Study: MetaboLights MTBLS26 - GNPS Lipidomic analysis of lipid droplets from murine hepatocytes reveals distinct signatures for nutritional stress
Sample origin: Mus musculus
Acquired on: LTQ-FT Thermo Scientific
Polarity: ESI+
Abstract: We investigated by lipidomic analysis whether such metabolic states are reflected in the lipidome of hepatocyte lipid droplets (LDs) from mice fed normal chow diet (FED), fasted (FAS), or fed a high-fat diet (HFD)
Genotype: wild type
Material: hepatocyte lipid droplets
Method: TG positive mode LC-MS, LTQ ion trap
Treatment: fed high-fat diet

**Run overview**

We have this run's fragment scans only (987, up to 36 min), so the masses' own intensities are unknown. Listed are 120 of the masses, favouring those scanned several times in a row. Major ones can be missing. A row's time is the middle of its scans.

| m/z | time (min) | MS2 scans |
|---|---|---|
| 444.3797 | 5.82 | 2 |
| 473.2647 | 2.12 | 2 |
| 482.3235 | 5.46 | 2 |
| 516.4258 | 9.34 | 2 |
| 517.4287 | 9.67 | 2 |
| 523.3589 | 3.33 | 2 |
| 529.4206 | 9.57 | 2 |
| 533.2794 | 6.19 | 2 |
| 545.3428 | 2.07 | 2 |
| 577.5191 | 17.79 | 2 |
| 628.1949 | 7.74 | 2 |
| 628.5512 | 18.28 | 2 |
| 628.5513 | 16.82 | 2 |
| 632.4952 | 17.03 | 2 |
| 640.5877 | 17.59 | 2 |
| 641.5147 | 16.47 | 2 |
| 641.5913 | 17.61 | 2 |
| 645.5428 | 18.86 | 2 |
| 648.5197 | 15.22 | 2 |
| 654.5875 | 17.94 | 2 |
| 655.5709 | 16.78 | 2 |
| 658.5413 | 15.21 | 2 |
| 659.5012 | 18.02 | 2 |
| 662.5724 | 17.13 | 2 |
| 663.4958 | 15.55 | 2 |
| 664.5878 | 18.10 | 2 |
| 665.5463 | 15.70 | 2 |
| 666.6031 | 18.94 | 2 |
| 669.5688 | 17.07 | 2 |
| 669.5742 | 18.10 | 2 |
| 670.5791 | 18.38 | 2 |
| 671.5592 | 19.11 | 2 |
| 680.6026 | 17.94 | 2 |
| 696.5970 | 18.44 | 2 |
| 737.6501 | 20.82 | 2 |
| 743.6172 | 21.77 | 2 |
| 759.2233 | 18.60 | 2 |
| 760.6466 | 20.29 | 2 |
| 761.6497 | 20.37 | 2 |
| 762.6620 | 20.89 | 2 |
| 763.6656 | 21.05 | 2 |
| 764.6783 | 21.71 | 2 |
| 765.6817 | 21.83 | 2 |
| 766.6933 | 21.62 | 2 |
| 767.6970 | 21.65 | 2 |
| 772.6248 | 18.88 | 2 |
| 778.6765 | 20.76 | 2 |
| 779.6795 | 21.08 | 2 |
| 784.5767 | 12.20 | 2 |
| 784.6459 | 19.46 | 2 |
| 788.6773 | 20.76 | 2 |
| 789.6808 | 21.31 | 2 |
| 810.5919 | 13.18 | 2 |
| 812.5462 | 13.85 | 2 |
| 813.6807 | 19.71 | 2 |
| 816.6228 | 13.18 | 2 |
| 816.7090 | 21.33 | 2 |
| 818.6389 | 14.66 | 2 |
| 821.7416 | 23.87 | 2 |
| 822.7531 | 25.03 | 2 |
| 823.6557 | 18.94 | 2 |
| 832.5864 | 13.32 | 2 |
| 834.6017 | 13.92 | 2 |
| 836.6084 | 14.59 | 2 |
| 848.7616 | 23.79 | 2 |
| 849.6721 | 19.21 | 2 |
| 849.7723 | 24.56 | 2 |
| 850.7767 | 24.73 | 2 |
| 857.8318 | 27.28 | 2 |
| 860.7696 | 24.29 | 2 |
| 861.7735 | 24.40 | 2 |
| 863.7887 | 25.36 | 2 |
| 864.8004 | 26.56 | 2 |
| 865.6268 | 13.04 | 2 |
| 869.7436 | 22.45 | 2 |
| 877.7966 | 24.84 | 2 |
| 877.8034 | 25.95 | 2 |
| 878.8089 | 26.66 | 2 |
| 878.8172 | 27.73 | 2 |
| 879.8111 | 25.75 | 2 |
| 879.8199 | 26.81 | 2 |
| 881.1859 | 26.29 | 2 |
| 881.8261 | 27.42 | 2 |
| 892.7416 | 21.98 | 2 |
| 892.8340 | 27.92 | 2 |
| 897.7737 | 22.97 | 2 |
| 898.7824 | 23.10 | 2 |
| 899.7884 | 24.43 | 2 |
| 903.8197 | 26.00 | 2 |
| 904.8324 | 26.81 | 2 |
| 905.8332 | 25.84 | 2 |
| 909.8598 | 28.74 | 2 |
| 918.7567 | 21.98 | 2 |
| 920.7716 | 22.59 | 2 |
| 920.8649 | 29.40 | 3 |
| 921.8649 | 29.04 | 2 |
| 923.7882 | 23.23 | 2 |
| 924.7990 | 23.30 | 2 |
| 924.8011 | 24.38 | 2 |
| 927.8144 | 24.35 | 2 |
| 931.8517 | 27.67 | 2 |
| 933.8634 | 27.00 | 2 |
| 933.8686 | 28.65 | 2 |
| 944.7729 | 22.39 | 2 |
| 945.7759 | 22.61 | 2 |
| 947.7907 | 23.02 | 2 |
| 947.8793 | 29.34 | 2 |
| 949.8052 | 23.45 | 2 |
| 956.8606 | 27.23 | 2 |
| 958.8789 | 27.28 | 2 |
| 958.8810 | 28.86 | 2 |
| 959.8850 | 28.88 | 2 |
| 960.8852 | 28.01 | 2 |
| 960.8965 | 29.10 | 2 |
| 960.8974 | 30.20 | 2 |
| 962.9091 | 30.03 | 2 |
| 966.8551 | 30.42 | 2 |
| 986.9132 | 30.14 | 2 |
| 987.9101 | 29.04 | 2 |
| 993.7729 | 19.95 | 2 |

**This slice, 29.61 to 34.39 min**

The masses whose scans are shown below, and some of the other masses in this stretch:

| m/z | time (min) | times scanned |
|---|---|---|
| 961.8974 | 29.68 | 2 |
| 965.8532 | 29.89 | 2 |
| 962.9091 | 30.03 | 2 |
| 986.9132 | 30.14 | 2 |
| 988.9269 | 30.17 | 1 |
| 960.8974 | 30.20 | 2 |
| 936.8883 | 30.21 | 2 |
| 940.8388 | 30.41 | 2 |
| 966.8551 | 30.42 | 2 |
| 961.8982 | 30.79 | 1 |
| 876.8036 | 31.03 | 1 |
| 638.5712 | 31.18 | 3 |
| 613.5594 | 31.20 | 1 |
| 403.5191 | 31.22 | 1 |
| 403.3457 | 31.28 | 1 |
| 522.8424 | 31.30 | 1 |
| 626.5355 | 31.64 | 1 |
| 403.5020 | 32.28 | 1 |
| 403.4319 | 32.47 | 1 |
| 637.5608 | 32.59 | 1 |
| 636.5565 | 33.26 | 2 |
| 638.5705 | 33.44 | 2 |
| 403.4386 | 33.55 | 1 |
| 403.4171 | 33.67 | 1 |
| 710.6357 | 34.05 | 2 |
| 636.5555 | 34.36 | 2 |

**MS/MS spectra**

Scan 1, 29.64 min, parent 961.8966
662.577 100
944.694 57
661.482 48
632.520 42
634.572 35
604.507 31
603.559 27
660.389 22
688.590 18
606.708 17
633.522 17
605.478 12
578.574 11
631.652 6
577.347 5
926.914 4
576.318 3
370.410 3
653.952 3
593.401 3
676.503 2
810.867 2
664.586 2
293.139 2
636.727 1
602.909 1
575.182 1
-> Best ion formula, uncertain: C61H118NO6+. What was isolated is the M+1 isotope of that ion.

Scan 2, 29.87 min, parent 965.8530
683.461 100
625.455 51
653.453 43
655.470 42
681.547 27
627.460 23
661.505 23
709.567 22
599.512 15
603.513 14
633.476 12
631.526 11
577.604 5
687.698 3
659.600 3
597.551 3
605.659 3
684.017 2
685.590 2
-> Best ion formula, uncertain: C61H114NaO6+. Another ion of the same compound would help confirm this. Some main peaks are unassigned, so the spectrum may be mixed.

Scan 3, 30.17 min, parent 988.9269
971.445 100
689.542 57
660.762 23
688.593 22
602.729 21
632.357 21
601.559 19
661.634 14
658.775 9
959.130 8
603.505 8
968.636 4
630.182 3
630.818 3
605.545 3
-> Best ion formula, uncertain: C63H122NO6+. Some main peaks are unassigned, so the spectrum may be mixed.

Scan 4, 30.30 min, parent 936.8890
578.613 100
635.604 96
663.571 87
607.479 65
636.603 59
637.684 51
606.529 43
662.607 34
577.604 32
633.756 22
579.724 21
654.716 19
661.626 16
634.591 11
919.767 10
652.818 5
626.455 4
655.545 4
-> Best ion formula, uncertain: C59H118NO6+.

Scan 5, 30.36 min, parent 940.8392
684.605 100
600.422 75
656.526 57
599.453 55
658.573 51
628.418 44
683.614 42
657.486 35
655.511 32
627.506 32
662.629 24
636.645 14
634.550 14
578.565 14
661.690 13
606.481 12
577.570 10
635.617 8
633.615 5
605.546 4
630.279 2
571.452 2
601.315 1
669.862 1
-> Best ion formula, uncertain: C60H110NO6+. This scan alone may not settle the call.
Peak formulas, by exact mass:
683.614 C42H83O6+
662.629 C46H80NO+
661.690 C45H89O2+
658.573 C42H76NO4+
656.526 C41H70NO5+
636.645 C45H82N+
635.617 C45H79O+
633.615 C42H81O3+
578.565 C41H72N+
577.570 C42H73+

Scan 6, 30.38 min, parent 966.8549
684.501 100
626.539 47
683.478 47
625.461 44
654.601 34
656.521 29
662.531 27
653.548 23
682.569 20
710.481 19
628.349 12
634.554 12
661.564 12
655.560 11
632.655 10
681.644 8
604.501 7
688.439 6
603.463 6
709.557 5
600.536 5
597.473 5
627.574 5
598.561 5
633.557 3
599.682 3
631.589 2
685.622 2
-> Best ion formula, uncertain: C62H112NO6+. Some main peaks are unassigned, so the spectrum may be mixed.

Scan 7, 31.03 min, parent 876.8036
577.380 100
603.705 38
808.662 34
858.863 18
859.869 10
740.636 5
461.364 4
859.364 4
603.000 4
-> Best ion formula, uncertain: C55H106NO6+. Some main peaks are unassigned, so the spectrum may be mixed.

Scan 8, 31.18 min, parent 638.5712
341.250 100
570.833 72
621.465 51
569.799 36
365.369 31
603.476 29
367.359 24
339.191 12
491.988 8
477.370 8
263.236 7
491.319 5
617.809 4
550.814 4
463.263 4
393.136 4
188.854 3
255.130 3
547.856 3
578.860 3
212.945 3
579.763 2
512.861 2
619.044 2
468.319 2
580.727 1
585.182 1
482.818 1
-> Best ion formula, uncertain: C39H76NO5+.

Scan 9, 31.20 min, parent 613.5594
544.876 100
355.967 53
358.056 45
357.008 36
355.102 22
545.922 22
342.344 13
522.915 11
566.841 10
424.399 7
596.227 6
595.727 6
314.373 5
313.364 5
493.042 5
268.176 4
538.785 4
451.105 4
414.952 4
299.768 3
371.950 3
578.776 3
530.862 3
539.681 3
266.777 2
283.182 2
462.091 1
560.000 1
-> Best ion formula, uncertain: C37H74NO5+. What was isolated is the M+1 isotope of that ion.

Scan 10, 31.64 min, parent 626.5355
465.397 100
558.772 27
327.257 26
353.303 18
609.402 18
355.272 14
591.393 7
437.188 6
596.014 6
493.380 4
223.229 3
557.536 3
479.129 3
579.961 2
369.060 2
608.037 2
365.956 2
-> Best ion formula, uncertain: C37H72NO6+.
Peak formulas, by exact mass:
465.397 C29H53O4+ (C8H19NO2 lost)
353.303 C22H41O3+

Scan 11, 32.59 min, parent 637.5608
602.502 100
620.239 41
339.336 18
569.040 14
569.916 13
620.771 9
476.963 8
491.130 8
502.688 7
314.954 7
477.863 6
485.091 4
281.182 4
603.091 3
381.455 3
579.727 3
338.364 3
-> Best ion formula, uncertain: C39H74NO5+. What was isolated is the M+1 isotope of that ion.

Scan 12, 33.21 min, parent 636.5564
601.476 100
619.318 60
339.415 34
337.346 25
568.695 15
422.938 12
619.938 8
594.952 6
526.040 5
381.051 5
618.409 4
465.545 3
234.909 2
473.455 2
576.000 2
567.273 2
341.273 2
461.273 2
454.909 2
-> Best ion formula, uncertain: C39H74NO5+. This scan alone may not settle the call. Some main peaks are unassigned, so the spectrum may be mixed.

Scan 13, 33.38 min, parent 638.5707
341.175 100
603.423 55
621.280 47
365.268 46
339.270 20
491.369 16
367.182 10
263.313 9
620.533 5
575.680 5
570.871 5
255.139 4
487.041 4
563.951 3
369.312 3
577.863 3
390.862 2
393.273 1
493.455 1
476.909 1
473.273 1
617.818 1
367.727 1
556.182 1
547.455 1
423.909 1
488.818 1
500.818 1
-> Best ion formula, uncertain: C39H76NO5+. This scan alone may not settle the call. Some main peaks are unassigned, so the spectrum may be mixed.

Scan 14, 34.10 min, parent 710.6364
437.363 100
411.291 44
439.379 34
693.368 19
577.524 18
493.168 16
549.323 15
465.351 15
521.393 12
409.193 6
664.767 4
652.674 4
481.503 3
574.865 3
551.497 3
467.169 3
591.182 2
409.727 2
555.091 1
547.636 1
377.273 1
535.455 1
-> Best ion formula, uncertain: C43H84NO6+.
Peak formulas, by exact mass:
577.524 C37H69O4+ (C6H15NO2 lost)
439.379 C27H51O4+
437.363 C27H49O4+

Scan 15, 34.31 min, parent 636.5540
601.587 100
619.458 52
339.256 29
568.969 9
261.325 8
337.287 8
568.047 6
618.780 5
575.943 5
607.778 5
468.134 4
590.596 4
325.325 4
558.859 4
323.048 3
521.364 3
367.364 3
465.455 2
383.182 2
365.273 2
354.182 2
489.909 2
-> Best ion formula, uncertain: C39H74NO5+. This scan alone may not settle the call. Some main peaks are unassigned, so the spectrum may be mixed.

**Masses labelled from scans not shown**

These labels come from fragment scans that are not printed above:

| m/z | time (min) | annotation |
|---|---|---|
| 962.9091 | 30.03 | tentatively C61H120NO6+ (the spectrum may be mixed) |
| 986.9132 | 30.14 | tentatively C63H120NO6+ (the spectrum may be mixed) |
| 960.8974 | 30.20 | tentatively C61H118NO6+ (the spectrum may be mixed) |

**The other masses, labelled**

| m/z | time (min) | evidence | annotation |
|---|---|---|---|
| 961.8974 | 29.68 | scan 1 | perhaps an isotope peak of C61H118NO6+ |
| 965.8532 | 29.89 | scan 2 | tentatively C61H114NaO6+ (the spectrum may be mixed) |
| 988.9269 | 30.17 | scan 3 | tentatively C63H122NO6+ (the spectrum may be mixed) |
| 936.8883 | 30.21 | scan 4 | tentatively C59H118NO6+ |
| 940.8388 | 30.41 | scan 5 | tentatively C60H110NO6+ |
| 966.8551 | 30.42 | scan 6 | tentatively C62H112NO6+ (the spectrum may be mixed) |
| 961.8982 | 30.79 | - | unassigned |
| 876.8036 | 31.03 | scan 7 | tentatively C55H106NO6+ (the spectrum may be mixed) |
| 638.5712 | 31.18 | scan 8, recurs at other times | tentatively C39H76NO5+ (perhaps background, or a peak's tail) |
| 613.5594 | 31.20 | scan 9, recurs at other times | perhaps an isotope peak of C37H74NO5+ (perhaps background, or a peak's tail) |
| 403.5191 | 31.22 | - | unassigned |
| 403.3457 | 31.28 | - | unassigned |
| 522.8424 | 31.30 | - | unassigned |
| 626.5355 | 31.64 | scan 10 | tentatively C37H72NO6+ |
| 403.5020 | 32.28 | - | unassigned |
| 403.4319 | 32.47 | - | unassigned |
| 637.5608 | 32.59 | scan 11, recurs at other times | perhaps an isotope peak of C39H74NO5+ (perhaps background, or a peak's tail) |
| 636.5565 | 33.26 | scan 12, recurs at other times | tentatively C39H74NO5+ (the spectrum may be mixed) (perhaps background, or a peak's tail) |
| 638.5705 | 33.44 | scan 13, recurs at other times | tentatively C39H76NO5+ (the spectrum may be mixed) (perhaps background, or a peak's tail) |
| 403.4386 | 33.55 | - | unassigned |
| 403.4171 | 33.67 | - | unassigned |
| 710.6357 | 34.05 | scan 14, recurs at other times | tentatively C43H84NO6+ (perhaps background, or a peak's tail) |
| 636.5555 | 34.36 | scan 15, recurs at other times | tentatively C39H74NO5+ (the spectrum may be mixed) (perhaps background, or a peak's tail) |